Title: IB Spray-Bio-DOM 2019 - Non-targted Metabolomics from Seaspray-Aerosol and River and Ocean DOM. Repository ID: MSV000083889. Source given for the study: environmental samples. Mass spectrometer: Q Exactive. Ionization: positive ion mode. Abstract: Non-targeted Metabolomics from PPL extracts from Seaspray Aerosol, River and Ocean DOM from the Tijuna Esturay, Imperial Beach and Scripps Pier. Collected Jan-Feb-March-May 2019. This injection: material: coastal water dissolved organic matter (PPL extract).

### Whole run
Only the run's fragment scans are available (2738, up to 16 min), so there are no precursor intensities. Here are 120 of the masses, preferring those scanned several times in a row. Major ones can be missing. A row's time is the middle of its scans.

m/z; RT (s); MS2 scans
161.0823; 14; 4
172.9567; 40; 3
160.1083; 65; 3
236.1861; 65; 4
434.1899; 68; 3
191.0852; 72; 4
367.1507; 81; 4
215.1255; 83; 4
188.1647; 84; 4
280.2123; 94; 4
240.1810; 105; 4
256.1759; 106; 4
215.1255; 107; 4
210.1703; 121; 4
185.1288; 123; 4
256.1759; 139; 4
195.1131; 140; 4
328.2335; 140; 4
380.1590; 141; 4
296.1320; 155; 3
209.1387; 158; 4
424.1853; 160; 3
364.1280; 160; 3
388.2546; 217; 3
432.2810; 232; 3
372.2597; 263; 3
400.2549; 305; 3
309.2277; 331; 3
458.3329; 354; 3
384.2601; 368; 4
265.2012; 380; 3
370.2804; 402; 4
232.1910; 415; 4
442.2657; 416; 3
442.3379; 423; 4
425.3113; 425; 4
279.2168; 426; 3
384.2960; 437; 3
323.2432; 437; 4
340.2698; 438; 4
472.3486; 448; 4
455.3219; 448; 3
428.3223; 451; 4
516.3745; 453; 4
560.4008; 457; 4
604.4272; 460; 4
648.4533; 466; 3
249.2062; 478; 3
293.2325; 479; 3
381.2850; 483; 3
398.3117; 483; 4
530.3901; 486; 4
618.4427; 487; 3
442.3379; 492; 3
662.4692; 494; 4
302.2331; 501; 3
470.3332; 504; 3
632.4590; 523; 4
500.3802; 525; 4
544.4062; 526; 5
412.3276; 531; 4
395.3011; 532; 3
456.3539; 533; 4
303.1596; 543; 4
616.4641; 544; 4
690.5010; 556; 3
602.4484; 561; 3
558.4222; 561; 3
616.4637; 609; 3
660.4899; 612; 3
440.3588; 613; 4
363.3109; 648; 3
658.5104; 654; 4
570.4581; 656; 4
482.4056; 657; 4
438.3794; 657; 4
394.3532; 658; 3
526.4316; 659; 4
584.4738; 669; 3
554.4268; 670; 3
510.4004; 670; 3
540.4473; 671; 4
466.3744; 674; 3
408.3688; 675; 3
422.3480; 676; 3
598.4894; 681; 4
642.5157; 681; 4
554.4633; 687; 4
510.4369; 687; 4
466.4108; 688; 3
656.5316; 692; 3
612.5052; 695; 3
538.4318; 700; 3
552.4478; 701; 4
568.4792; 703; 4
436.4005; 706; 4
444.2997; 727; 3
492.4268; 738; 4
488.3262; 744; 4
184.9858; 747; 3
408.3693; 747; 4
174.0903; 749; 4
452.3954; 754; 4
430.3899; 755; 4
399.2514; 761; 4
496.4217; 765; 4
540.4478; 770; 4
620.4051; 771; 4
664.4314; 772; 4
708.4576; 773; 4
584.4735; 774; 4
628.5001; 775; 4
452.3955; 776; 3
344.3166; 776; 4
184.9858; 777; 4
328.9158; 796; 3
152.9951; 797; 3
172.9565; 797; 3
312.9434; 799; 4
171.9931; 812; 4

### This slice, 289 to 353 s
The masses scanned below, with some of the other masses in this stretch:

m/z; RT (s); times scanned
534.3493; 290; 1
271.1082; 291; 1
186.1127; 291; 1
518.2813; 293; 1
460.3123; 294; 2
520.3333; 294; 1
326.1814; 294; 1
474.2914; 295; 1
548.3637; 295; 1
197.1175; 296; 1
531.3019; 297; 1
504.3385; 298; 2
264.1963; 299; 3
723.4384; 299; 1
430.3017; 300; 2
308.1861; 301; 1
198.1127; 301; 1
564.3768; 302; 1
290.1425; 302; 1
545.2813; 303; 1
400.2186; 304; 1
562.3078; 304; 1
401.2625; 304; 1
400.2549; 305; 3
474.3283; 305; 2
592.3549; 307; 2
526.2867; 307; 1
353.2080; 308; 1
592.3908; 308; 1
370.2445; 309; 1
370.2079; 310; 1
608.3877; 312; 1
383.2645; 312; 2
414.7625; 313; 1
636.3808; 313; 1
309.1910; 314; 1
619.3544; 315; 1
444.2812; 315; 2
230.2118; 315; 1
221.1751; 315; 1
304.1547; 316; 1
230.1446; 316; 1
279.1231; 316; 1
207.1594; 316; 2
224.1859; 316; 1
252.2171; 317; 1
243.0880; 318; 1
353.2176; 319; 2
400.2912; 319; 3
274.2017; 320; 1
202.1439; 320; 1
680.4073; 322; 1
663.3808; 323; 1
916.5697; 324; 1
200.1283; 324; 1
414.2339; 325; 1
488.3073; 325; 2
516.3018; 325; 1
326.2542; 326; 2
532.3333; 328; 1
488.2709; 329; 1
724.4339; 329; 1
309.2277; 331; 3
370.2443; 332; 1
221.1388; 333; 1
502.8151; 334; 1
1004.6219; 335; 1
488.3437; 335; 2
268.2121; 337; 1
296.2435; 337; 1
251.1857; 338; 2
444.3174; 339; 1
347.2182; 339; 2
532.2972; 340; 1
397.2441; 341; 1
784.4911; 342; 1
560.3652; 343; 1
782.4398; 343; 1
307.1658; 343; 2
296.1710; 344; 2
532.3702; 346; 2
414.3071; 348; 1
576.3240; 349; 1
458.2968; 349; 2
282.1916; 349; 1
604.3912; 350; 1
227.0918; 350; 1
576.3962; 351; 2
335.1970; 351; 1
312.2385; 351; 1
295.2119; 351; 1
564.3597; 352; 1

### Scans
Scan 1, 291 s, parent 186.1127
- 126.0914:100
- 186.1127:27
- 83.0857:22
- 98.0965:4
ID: C9H16NO3+; most likely C9H15NO3 as [M+H]+. No structure assigned. Estimated probability 0.94.
Annotated peaks:
- 186.1127 = C9H16NO3+ (precursor)
- 126.0914 = C7H12NO+
- 98.0965 = C6H12N+
- 83.0857 = C6H11+

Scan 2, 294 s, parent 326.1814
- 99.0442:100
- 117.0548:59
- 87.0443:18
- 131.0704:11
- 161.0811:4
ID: C13H28NO8+; most likely C13H24O8 as [M+NH4]+. No structure assigned. Estimated probability 0.98.
Candidates for C13H24O8 [M+NH4]+, with the chance of each:
- COC(=O)CCOCCOCCOCCOCCC(=O)O, p=26%
- COC(=O)CCOCCOCCOCCOCC(=O)OC, p=16%
- none of these, p=58%
Annotated peaks:
- 161.0811 = C7H13O4+
- 131.0704 = C6H11O3+
- 117.0548 = C5H9O3+
- 99.0442 = C5H7O2+
- 87.0443 = C4H7O2+

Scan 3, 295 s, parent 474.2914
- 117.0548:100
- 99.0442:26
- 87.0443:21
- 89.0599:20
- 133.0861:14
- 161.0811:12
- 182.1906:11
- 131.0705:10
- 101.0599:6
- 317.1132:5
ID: C20H44NO11+; most likely C20H40O11 as [M+NH4]+. No structure assigned. Estimated probability 0.93.
Candidates for C20H40O11 [M+NH4]+, with the chance of each:
- COC(=O)CCOCCOCCOCCOCCOCCOCCOCCOCCO, p=45%
- none of these, p=55%
Annotated peaks:
- 182.1906 = C12H24N+
- 161.0811 = C7H13O4+
- 131.0705 = C6H11O3+
- 117.0548 = C5H9O3+
- 101.0599 = C5H9O2+
- 99.0442 = C5H7O2+
- 89.0599 = C4H9O2+
- 87.0443 = C4H7O2+

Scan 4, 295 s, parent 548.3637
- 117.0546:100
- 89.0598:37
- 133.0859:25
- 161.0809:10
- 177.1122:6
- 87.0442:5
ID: C24H54NO12+; most likely C24H50O12 as [M+NH4]+. No structure assigned. Estimated probability 0.95. Class: Organooxygen compounds.
Annotated peaks:
- 177.1122 = C8H17O4+
- 161.0809 = C7H13O4+
- 117.0546 = C5H9O3+
- 89.0598 = C4H9O2+
- 87.0442 = C4H7O2+

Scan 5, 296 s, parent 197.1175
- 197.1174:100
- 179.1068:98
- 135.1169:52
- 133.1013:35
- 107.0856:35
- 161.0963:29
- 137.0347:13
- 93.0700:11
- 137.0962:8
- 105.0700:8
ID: C11H16O3, seen as [M+H]+. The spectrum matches Loliolide, CC1(C)CC(O)CC2(C)OC(=O)C=C12 (MSI level 2). No standard was run, so an isomer is possible. Class: Organoheterocyclic compounds > Benzofurans.
Annotated peaks:
- 197.1174 = C11H17O3+ (precursor)
- 179.1068 = C11H15O2+
- 161.0963 = C11H13O+
- 137.0962 = C9H13O+
- 135.1169 = C10H15+
- 107.0856 = C8H11+
- 105.0700 = C8H9+
- 93.0700 = C7H9+

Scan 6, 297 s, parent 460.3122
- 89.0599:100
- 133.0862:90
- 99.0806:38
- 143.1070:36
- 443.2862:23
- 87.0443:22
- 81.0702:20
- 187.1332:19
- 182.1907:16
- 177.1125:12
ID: C20H46NO10+; most likely C20H42O10 as [M+NH4]+. No structure assigned. Estimated probability 0.98. Class: Organooxygen compounds.
Annotated peaks:
- 443.2862 = C20H43O10+
- 187.1332 = C10H19O3+
- 182.1907 = C12H24N+
- 177.1125 = C8H17O4+
- 143.1070 = C8H15O2+
- 99.0806 = C6H11O+
- 89.0599 = C4H9O2+
- 87.0443 = C4H7O2+
- 81.0702 = C6H9+

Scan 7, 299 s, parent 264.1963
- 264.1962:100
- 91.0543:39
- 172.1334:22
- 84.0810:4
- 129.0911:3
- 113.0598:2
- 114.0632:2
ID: The ion is C16H26NO2+. Estimated probability 1.00.
Annotated peaks:
- 264.1962 = C16H26NO2+ (precursor)
- 172.1334 = C9H18NO2+
- 129.0911 = C7H13O2+
- 113.0598 = C6H9O2+
- 91.0543 = C7H7+
- 84.0810 = C5H10N+

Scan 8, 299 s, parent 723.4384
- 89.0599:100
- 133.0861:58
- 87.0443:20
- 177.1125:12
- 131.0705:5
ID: C32H66O17, seen as [M+H]+; assigned to HO-PEG16-OH, OCCOCCOCCOCCOCCOCCOCCOCCOCCOCCOCCOCCOCCOCCOCCOCCO. Estimated probability 0.95.
Candidates for C32H66O17 [M+H]+, with the chance of each:
- HO-PEG16-OH, OCCOCCOCCOCCOCCOCCOCCOCCOCCOCCOCCOCCOCCOCCOCCOCCO, p=95%
- none of these, p=5%
Annotated peaks:
- 177.1125 = C8H17O4+ from *CCOCCOCCOCCO
- 131.0705 = C6H11O3+
- 89.0599 = C4H9O2+ from *CCOCCO
- 87.0443 = C4H7O2+

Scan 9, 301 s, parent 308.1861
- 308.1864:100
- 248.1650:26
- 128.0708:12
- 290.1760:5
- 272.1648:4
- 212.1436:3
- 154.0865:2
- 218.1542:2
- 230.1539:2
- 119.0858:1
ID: C17H26NO4+; most likely C17H25NO4 as [M+H]+. No structure assigned. Estimated probability 0.77.
Annotated peaks:
- 308.1864 = C17H26NO4+ (precursor)
- 290.1760 = C17H24NO3+
- 272.1648 = C17H22NO2+
- 248.1650 = C15H22NO2+
- 230.1539 = C15H20NO+
- 218.1542 = C14H20NO+
- 212.1436 = C15H18N+
- 154.0865 = C8H12NO2+
- 128.0708 = C6H10NO2+
- 119.0858 = C9H11+

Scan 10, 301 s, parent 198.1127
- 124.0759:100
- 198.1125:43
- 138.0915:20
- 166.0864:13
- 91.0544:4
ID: C10H16NO3+; most likely C10H15NO3 as [M+H]+. No structure assigned. Estimated probability 0.73.
Annotated peaks:
- 198.1125 = C10H16NO3+ (precursor)
- 166.0864 = C9H12NO2+
- 138.0915 = C8H12NO+
- 124.0759 = C7H10NO+
- 91.0544 = C7H7+

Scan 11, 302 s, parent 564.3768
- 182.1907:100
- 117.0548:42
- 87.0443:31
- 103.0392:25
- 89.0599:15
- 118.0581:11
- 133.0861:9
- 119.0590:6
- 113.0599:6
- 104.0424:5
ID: By mass alone: 117.0548 C5H9O3+, 113.0599 C6H9O2+, 103.0392 C4H7O3+, 89.0599 C4H9O2+, 87.0443 C4H7O2+. Often a marker: 89.0599 (polyethylene glycol unit); isomers are possible. Formula candidates: C28H54NO10+ 0.11. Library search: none.

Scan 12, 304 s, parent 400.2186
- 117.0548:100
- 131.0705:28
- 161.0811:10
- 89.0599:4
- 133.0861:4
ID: C16H34NO10+; most likely C16H30O10 as [M+NH4]+. No structure assigned. Estimated probability 0.70.
Annotated peaks:
- 161.0811 = C7H13O4+
- 131.0705 = C6H11O3+
- 117.0548 = C5H9O3+
- 89.0599 = C4H9O2+

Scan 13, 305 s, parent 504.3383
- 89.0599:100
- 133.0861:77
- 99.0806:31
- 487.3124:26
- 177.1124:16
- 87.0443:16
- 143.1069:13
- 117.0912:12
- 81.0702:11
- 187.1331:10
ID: C22H50NO11+; most likely C22H46O11 as [M+NH4]+. No structure assigned. Estimated probability 1.00. Class: Organooxygen compounds.
Annotated peaks:
- 487.3124 = C22H47O11+
- 187.1331 = C10H19O3+
- 177.1124 = C8H17O4+
- 143.1069 = C8H15O2+
- 117.0912 = C6H13O2+
- 99.0806 = C6H11O+
- 89.0599 = C4H9O2+
- 87.0443 = C4H7O2+
- 81.0702 = C6H9+

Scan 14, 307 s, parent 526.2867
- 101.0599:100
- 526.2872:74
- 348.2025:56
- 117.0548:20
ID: Formula candidates: C23H44NO12+ 0.89. If C23H44NO12+: assigned product ions: 348.2025 C16H30NO7+, 117.0548 C5H9O3+, 101.0599 C5H9O2+. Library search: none.

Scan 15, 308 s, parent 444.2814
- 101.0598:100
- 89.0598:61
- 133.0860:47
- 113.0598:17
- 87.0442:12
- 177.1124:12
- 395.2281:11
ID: C19H42NO10+; most likely C19H38O10 as [M+NH4]+. No structure assigned. Estimated probability 0.99.
Candidates for C19H38O10 [M+NH4]+, with the chance of each:
- COC(=O)CCCOCCOCCOCCOCCOCCOCCOCCO (in silico), p=7%
- CCOC(=O)CCOCCOCCOCCOCCOCCOCCOCCO, p=6%
- none of these, p=87%
Annotated peaks:
- 395.2281 = C18H35O9+
- 177.1124 = C8H17O4+
- 113.0598 = C6H9O2+
- 101.0598 = C5H9O2+
- 89.0598 = C4H9O2+
- 87.0442 = C4H7O2+

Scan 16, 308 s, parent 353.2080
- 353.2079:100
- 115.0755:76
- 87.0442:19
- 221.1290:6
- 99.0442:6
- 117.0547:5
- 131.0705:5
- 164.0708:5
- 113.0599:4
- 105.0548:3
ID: C18H29N2O5+; most likely C18H28N2O5 as [M+H]+. No structure assigned. Estimated probability 0.82.
Annotated peaks:
- 353.2079 = C18H29N2O5+ (precursor)
- 221.1290 = C12H17N2O2+
- 164.0708 = C9H10NO2+
- 131.0705 = C6H11O3+
- 117.0547 = C5H9O3+
- 115.0755 = C6H11O2+
- 113.0599 = C6H9O2+
- 105.0548 = C4H9O3+
- 99.0442 = C5H7O2+
- 87.0442 = C4H7O2+

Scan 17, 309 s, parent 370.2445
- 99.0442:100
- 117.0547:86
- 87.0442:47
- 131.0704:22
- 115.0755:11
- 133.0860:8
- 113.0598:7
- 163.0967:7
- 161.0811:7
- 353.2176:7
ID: C16H36NO8+; most likely C16H32O8 as [M+NH4]+. No structure assigned. Estimated probability 0.97.
Annotated peaks:
- 353.2176 = C16H33O8+
- 163.0967 = C7H15O4+
- 161.0811 = C7H13O4+
- 131.0704 = C6H11O3+
- 117.0547 = C5H9O3+
- 115.0755 = C6H11O2+
- 113.0598 = C6H9O2+
- 99.0442 = C5H7O2+
- 87.0442 = C4H7O2+

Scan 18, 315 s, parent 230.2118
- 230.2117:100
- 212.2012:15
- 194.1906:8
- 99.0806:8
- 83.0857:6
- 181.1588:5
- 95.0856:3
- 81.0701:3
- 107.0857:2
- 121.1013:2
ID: C13H28NO2+; most likely C13H27NO2 as [M+H]+. No structure assigned. Estimated probability 0.94.
Annotated peaks:
- 230.2117 = C13H28NO2+ (precursor)
- 212.2012 = C13H26NO+
- 194.1906 = C13H24N+
- 181.1588 = C12H21O+
- 121.1013 = C9H13+
- 107.0857 = C8H11+
- 99.0806 = C6H11O+
- 95.0856 = C7H11+
- 83.0857 = C6H11+
- 81.0701 = C6H9+

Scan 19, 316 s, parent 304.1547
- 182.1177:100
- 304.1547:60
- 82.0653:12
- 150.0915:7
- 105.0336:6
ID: Cocaine, C17H21NO4, [M+H]+, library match (level 2). SMILES C1(C(=O)OC)C(OC(=O)c2ccccc2)CC2CCC1N2C.
Annotated peaks:
- 304.1547 = C17H22NO4+ (precursor)
- 182.1177 = C10H16NO2+ from *C1CC2CCC(C1C(=O)OC)N2C
- 150.0915 = C9H12NO+
- 105.0336 = C7H5O+ benzoyl
- 82.0653 = C5H8N+

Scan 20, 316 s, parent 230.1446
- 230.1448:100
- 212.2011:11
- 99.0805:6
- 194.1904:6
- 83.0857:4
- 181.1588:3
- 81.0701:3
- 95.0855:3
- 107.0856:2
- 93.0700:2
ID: No formula scored well. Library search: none.

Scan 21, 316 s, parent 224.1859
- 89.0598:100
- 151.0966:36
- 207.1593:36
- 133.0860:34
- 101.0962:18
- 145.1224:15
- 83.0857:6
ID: C10H22O4, seen as [M+NH4]+; assigned to Triethylene glycol monobutyl ether, CCCCOCCOCCOCCO. Estimated probability 0.96. Class: Organooxygen compounds.
Candidates for C10H22O4 [M+NH4]+, with the chance of each:
- Triethylene glycol monobutyl ether, CCCCOCCOCCOCCO, p=96%
- none of these, p=4%
Annotated peaks:
- 207.1593 = C10H23O4+
- 151.0966 = C6H15O4+ from *OCCOCCOCCO
- 145.1224 = C8H17O2+ from *CCOCCOCCCC
- 101.0962 = C6H13O+ from *CCOCCCC
- 89.0598 = C4H9O2+ from *CCOCCO
- 83.0857 = C6H11+

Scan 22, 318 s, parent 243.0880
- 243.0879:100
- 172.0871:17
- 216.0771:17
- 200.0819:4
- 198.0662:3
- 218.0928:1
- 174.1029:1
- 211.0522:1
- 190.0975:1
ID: C12H10N4O2, seen as [M+H]+. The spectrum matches lumichrome, Cc1cc2nc3nc(O)nc(O)c3nc2cc1C (MSI level 2). Compound class: Organoheterocyclic compounds / Pteridines and derivatives.
Annotated peaks:
- 243.0879 = C12H11N4O2+ (precursor)
- 216.0771 = C11H10N3O2+
- 200.0819 = C11H10N3O+
- 198.0662 = C11H8N3O+
- 172.0871 = C10H10N3+

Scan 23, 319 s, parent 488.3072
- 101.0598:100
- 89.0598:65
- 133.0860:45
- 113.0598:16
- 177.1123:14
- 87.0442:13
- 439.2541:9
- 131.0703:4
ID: C21H46NO11+; most likely C21H42O11 as [M+NH4]+. No structure assigned. Estimated probability 0.97.
Annotated peaks:
- 439.2541 = C20H39O10+
- 177.1123 = C8H17O4+
- 131.0703 = C6H11O3+
- 113.0598 = C6H9O2+
- 101.0598 = C5H9O2+
- 89.0598 = C4H9O2+
- 87.0442 = C4H7O2+

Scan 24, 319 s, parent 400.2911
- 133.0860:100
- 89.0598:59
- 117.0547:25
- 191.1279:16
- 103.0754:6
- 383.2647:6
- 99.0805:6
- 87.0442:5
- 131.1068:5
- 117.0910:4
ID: C18H42NO8+; most likely C18H38O8 as [M+NH4]+. No structure assigned. Estimated probability 0.93.
Annotated peaks:
- 383.2647 = C18H39O8+
- 191.1279 = C9H19O4+
- 131.1068 = C7H15O2+
- 117.0910 = C6H13O2+
- 117.0547 = C5H9O3+
- 103.0754 = C5H11O2+
- 99.0805 = C6H11O+
- 89.0598 = C4H9O2+
- 87.0442 = C4H7O2+

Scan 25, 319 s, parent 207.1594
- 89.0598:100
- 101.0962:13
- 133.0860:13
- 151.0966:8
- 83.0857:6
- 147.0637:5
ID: The ion is C10H23O4+. Estimated probability 1.00.
Annotated peaks:
- 151.0966 = C6H15O4+
- 101.0962 = C6H13O+
- 89.0598 = C4H9O2+
- 83.0857 = C6H11+

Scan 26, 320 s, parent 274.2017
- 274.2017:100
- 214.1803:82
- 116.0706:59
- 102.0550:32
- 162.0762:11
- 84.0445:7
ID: The ion is C14H28NO4+. Estimated probability 1.00. Class: Carboxylic acids and derivatives.
Annotated peaks:
- 274.2017 = C14H28NO4+ (precursor)
- 214.1803 = C12H24NO2+
- 162.0762 = C6H12NO4+
- 116.0706 = C5H10NO2+
- 102.0550 = C4H8NO2+
- 84.0445 = C4H6NO+

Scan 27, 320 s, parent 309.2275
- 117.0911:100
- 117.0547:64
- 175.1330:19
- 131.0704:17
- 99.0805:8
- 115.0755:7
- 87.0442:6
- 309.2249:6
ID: C15H33O6+; most likely C15H32O6 as [M+H]+. No structure assigned. Estimated probability 0.93. Class: Organooxygen compounds.
Candidates for C15H32O6 [M+H]+, with the chance of each:
- PPG (5), CC(O)COC(C)COC(C)COC(C)COC(C)CO, p=19%
- OCCCOCCCOCCCOCCCOCCCO, p=10%
- CC(O)COCC(C)OC(C)COCC(C)OC(C)CO, p=8%
- CC(O)COC(C)COCC(C)OCC(C)OCC(C)O, p=5%
- CC(O)COCC(C)OCC(C)OCC(C)OCC(C)O (in silico), p=3%
- none of these, p=55%
Annotated peaks:
- 309.2249 = C15H33O6+ (precursor)
- 175.1330 = C9H19O3+
- 131.0704 = C6H11O3+
- 117.0911 = C6H13O2+
- 117.0547 = C5H9O3+
- 115.0755 = C6H11O2+
- 99.0805 = C6H11O+
- 87.0442 = C4H7O2+

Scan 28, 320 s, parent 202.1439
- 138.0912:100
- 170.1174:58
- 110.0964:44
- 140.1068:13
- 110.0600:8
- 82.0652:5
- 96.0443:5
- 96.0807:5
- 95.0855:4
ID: C10H20NO3+; most likely C10H19NO3 as [M+H]+. No structure assigned. Estimated probability 0.98.
Annotated peaks:
- 170.1174 = C9H16NO2+
- 140.1068 = C8H14NO+
- 138.0912 = C8H12NO+
- 110.0964 = C7H12N+
- 110.0600 = C6H8NO+
- 96.0807 = C6H10N+
- 96.0443 = C5H6NO+
- 95.0855 = C7H11+
- 82.0652 = C5H8N+

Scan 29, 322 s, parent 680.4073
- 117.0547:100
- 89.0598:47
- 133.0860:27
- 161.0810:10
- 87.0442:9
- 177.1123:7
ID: Tentatively COC(=O)COCCOCCOCCOCCOCCOCCOCCOCCOCCOCCOCCOCCOCCO (C29H58O16, [M+NH4]+). Estimated probability 0.69. Class: Carboxylic acids and derivatives.
Candidates for C29H58O16 [M+NH4]+, with the chance of each:
- COC(=O)COCCOCCOCCOCCOCCOCCOCCOCCOCCOCCOCCOCCOCCO, p=69%
- O=C(O)CCOCCOCCOCCOCCOCCOCCOCCOCCOCCOCCOCCOCCOCCO, p=3%
- none of these, p=28%
Annotated peaks:
- 177.1123 = C8H17O4+
- 161.0810 = C7H13O4+
- 117.0547 = C5H9O3+
- 89.0598 = C4H9O2+
- 87.0442 = C4H7O2+

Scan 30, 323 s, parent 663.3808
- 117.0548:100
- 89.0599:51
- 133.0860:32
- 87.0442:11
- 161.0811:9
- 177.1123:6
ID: Elutes with scan 29, and together they fit one molecule, C29H58O16, as [M+NH4]+ there and [M+H]+ here. The ion is then C29H59O16+.
Annotated peaks:
- 177.1123 = C8H17O4+
- 161.0811 = C7H13O4+
- 117.0548 = C5H9O3+
- 89.0599 = C4H9O2+
- 87.0442 = C4H7O2+

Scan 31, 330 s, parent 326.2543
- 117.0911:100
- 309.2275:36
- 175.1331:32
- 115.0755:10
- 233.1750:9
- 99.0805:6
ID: Elutes with scan 27, and together they fit one molecule, C15H32O6, as [M+H]+ there and [M+NH4]+ here. [M+NH4]+ of C15H32O6; a weak lead is PPG (5), CC(O)COC(C)COC(C)COC(C)COC(C)CO or something close to it. Estimated probability 0.57. Class: Organooxygen compounds.
Candidates for C15H32O6 [M+NH4]+, with the chance of each:
- PPG (5), CC(O)COC(C)COC(C)COC(C)COC(C)CO, p=33%
- OCCCOCCCOCCCOCCCOCCCO, p=22%
- CC(O)COCC(C)OCC(C)OCC(C)OCC(C)O (in silico), p=6%
- CC(O)COC(C)COCC(C)OCC(C)OCC(C)O, p=4%
- CC(O)COCC(C)OC(C)COCC(C)OC(C)CO, p=3%
- none of these, p=32%
Annotated peaks:
- 309.2275 = C15H33O6+
- 233.1750 = C12H25O4+
- 175.1331 = C9H19O3+
- 117.0911 = C6H13O2+
- 115.0755 = C6H11O2+
- 99.0805 = C6H11O+

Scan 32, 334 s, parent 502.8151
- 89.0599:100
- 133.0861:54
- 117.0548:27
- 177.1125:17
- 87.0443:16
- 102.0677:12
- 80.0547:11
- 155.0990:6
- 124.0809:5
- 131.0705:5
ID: By mass alone: 117.0548 C5H9O3+, 89.0599 C4H9O2+, 87.0443 C4H7O2+. Often a marker: 89.0599 (polyethylene glycol unit); isomers are possible. No formula scored well. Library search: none.

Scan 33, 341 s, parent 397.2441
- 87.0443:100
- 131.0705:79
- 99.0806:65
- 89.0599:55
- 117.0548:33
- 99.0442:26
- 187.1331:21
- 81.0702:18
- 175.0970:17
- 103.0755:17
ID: Ion formula probably C18H37O9+. This ion alone may not settle the call. Estimated probability 0.82.
Annotated peaks:
- 187.1331 = C10H19O3+
- 175.0970 = C8H15O4+
- 131.0705 = C6H11O3+
- 117.0548 = C5H9O3+
- 103.0755 = C5H11O2+
- 99.0806 = C6H11O+
- 99.0442 = C5H7O2+
- 89.0599 = C4H9O2+
- 87.0443 = C4H7O2+
- 81.0702 = C6H9+

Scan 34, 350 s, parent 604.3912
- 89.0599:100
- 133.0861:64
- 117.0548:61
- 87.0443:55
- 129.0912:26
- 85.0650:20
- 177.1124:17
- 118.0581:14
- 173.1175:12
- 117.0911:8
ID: Tentatively C=CCOCCOCCOCCOCCOCCOCCOCCOCCOCCOCCOCCOCCO (C27H54O13, [M+NH4]+). Estimated probability 0.55. Class: Organooxygen compounds.
Candidates for C27H54O13 [M+NH4]+, with the chance of each:
- C=CCOCCOCCOCCOCCOCCOCCOCCOCCOCCOCCOCCOCCO, p=55%
- none of these, p=45%
Annotated peaks:
- 177.1124 = C8H17O4+
- 173.1175 = C9H17O3+
- 129.0912 = C7H13O2+
- 117.0911 = C6H13O2+
- 117.0548 = C5H9O3+
- 89.0599 = C4H9O2+
- 87.0443 = C4H7O2+
- 85.0650 = C5H9O+

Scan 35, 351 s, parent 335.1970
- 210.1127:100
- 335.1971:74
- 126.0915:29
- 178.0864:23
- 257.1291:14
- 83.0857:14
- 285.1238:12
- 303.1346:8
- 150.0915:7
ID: The ion is C18H27N2O4+. Estimated probability 0.91.
Annotated peaks:
- 335.1971 = C18H27N2O4+ (precursor)
- 257.1291 = C15H17N2O2+
- 210.1127 = C11H16NO3+
- 178.0864 = C10H12NO2+
- 150.0915 = C9H12NO+
- 126.0915 = C7H12NO+
- 83.0857 = C6H11+

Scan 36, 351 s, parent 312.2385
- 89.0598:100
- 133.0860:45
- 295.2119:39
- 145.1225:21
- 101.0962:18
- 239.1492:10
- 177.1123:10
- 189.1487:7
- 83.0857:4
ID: [M+NH4]+ of C14H30O6, probably 2-[2-[2-[2-(2-butoxyethoxy)ethoxy]ethoxy]ethoxy]ethanol, CCCCOCCOCCOCCOCCOCCO. Estimated probability 0.73. Class: Organooxygen compounds.
Candidates for C14H30O6 [M+NH4]+, with the chance of each:
- 2-[2-[2-[2-(2-butoxyethoxy)ethoxy]ethoxy]ethoxy]ethanol, CCCCOCCOCCOCCOCCOCCO, p=73%
- none of these, p=27%
Annotated peaks:
- 295.2119 = C14H31O6+
- 239.1492 = C10H23O6+ from *OCCOCCOCCOCCOCCO
- 145.1225 = C8H17O2+ from *CCOCCOCCCC
- 101.0962 = C6H13O+ from *CCOCCCC
- 89.0598 = C4H9O2+ from *CCOCCO
- 83.0857 = C6H11+

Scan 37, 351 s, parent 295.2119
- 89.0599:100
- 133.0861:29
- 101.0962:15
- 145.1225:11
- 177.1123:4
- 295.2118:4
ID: Comes out with scan 36, and together they fit one molecule, C14H30O6, as [M+NH4]+ there and [M+H]+ here. That would make the ion C14H31O6+.
Annotated peaks:
- 295.2118 = C14H31O6+ (precursor)
- 177.1123 = C8H17O4+
- 145.1225 = C8H17O2+
- 101.0962 = C6H13O+
- 89.0599 = C4H9O2+

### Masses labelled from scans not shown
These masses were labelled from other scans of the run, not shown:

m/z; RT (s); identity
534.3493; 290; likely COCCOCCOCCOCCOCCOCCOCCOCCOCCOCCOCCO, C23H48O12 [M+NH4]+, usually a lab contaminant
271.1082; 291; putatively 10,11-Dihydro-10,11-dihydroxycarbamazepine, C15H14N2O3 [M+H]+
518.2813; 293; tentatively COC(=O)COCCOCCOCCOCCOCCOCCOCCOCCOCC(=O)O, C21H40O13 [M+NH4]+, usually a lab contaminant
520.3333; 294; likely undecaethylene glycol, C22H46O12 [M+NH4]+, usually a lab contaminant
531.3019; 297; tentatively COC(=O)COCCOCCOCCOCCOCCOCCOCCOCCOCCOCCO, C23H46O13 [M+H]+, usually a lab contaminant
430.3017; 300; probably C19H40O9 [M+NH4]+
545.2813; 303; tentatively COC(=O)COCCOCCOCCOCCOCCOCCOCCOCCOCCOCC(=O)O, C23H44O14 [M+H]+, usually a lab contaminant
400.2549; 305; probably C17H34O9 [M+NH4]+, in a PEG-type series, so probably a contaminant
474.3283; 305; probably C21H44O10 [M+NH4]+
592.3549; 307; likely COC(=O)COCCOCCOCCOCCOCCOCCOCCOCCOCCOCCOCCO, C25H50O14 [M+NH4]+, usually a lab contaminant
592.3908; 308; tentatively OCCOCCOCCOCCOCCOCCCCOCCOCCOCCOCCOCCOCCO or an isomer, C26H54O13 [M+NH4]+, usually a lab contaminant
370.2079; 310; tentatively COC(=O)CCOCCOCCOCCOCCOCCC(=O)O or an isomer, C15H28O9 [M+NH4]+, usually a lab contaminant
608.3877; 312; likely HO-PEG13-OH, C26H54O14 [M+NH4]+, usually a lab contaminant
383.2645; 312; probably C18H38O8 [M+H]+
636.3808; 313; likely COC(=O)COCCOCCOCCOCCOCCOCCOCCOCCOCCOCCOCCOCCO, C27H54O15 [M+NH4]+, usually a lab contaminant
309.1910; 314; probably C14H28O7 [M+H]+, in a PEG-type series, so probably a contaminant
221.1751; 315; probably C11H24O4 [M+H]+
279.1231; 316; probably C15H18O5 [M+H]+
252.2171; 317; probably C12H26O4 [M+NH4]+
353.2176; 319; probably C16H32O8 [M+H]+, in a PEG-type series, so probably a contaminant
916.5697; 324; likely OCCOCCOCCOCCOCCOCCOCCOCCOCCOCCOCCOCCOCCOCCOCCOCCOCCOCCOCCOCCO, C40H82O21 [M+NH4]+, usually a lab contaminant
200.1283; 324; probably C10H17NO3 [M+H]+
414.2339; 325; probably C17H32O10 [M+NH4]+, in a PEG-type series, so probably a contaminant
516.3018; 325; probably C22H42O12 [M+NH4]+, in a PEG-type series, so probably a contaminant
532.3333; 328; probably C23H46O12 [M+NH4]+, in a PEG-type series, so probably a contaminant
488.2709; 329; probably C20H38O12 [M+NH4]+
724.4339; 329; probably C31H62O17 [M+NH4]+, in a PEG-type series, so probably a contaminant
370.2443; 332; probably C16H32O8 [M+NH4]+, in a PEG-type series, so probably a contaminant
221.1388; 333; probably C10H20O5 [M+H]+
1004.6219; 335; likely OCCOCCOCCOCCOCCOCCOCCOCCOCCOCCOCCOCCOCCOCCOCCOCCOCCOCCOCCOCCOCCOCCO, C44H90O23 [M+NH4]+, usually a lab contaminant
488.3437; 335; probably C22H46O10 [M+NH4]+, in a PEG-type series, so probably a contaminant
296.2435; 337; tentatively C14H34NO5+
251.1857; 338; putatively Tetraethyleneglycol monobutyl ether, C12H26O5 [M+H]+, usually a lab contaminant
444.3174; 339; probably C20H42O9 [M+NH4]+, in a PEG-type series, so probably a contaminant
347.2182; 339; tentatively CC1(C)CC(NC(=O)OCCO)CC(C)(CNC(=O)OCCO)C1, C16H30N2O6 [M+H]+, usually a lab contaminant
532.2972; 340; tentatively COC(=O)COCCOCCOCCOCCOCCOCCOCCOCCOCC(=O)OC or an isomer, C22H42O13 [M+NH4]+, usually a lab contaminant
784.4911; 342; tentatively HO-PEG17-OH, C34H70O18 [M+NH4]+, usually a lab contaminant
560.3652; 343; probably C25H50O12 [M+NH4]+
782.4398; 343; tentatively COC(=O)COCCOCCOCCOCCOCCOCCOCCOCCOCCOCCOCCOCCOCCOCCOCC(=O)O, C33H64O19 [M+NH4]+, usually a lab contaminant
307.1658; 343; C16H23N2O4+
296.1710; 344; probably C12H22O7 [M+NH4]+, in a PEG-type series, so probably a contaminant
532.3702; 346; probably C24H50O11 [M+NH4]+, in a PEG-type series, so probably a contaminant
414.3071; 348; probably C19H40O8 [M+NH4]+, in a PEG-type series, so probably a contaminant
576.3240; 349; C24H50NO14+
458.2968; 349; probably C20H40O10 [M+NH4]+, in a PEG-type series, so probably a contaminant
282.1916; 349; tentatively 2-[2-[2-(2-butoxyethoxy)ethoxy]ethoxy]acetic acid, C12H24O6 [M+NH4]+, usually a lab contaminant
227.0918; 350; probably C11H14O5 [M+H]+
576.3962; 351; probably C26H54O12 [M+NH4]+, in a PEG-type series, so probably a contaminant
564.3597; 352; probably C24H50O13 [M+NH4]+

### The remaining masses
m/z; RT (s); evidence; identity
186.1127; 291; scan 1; probably C9H15NO3 [M+H]+
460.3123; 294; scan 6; probably C20H42O10 [M+NH4]+, in a PEG-type series, so probably a contaminant
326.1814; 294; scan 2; probably C13H24O8 [M+NH4]+, in a PEG-type series, so probably a contaminant
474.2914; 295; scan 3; probably C20H40O11 [M+NH4]+, in a PEG-type series, so probably a contaminant
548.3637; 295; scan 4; probably C24H50O12 [M+NH4]+, in a PEG-type series, so probably a contaminant
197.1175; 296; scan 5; putatively Loliolide, C11H16O3 [M+H]+
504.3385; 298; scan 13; probably C22H46O11 [M+NH4]+, in a PEG-type series, so probably a contaminant
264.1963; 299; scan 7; C16H26NO2+
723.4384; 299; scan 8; HO-PEG16-OH, C32H66O17 [M+H]+, usually a lab contaminant
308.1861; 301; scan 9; probably C17H25NO4 [M+H]+
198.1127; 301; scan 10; probably C10H15NO3 [M+H]+
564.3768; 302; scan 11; unknown
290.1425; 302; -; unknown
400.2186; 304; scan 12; probably C16H30O10 [M+NH4]+
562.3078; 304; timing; probably [M+NH4]+ of the molecule that gives 545.2813 (tentatively COC(=O)COCCOCCOCCOCCOCCOCCOCCOCCOCCOCC(=O)O), usually a lab contaminant
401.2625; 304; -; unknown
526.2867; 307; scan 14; unknown
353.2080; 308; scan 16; probably C18H28N2O5 [M+H]+
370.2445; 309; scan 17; probably C16H32O8 [M+NH4]+, in a PEG-type series, so probably a contaminant
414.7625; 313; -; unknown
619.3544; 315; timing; probably [M+H]+ of the molecule that gives 636.3808 (C27H54O15), usually a lab contaminant
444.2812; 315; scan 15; probably C19H38O10 [M+NH4]+, in a PEG-type series, so probably a contaminant
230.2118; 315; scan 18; probably C13H27NO2 [M+H]+
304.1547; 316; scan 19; putatively Cocaine, C17H21NO4 [M+H]+
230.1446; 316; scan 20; unknown
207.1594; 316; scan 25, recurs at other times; C10H23O4+ (perhaps background, or a peak's tail)
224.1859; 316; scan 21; Triethylene glycol monobutyl ether, C10H22O4 [M+NH4]+, usually a lab contaminant
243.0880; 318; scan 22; putatively lumichrome, C12H10N4O2 [M+H]+
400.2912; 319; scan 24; probably C18H38O8 [M+NH4]+, in a PEG-type series, so probably a contaminant
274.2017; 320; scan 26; C14H28NO4+
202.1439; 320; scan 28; probably C10H19NO3 [M+H]+
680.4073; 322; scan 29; tentatively COC(=O)COCCOCCOCCOCCOCCOCCOCCOCCOCCOCCOCCOCCOCCO, C29H58O16 [M+NH4]+, usually a lab contaminant
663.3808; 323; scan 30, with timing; probably [M+H]+ of the molecule that gives 680.4073 (C29H58O16), usually a lab contaminant
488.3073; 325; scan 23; probably C21H42O11 [M+NH4]+, in a PEG-type series, so probably a contaminant
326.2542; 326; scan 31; tentatively PPG (5) or an isomer, C15H32O6 [M+NH4]+, usually a lab contaminant
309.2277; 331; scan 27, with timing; probably [M+H]+ of the molecule that gives 326.2542 (tentatively PPG (5) or an isomer), usually a lab contaminant
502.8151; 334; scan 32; unknown
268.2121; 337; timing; probably [M+NH4]+ of the molecule that gives 251.1857 (putatively Tetraethyleneglycol monobutyl ether), usually a lab contaminant
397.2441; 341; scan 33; tentatively C18H37O9+, in a PEG-type series, so probably a contaminant
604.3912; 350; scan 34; tentatively C=CCOCCOCCOCCOCCOCCOCCOCCOCCOCCOCCOCCOCCO, C27H54O13 [M+NH4]+, usually a lab contaminant
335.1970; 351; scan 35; C18H27N2O4+
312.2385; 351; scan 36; likely 2-[2-[2-[2-(2-butoxyethoxy)ethoxy]ethoxy]ethoxy]ethanol, C14H30O6 [M+NH4]+, usually a lab contaminant
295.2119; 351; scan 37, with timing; probably [M+H]+ of the molecule that gives 312.2385 (C14H30O6), usually a lab contaminant

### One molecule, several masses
- At 303 s, 2 masses probably come from one molecule, tentatively COC(=O)COCCOCCOCCOCCOCCOCCOCCOCCOCCOCC(=O)O (C23H44O14), usually a lab contaminant: 545.2813 [M+H]+ and 562.3078 [M+NH4]+.
- At 313 s, 2 masses probably come from one molecule, likely COC(=O)COCCOCCOCCOCCOCCOCCOCCOCCOCCOCCOCCOCCO (C27H54O15), usually a lab contaminant: 636.3808 [M+NH4]+ and 619.3544 [M+H]+.
- At 322 s, 2 masses probably come from one molecule, tentatively COC(=O)COCCOCCOCCOCCOCCOCCOCCOCCOCCOCCOCCOCCOCCO (C29H58O16), usually a lab contaminant: 680.4073 [M+NH4]+ and 663.3808 [M+H]+.
- At 326 s, 2 masses probably come from one molecule, tentatively PPG (5) or an isomer (C15H32O6), usually a lab contaminant: 326.2542 [M+NH4]+ and 309.2277 [M+H]+.
- At 338 s, 2 masses probably come from one molecule, putatively Tetraethyleneglycol monobutyl ether (C12H26O5), usually a lab contaminant: 251.1857 [M+H]+ and 268.2121 [M+NH4]+.
- At 351 s, 2 masses probably come from one molecule, likely 2-[2-[2-[2-(2-butoxyethoxy)ethoxy]ethoxy]ethoxy]ethanol (C14H30O6), usually a lab contaminant: 312.2385 [M+NH4]+ and 295.2119 [M+H]+.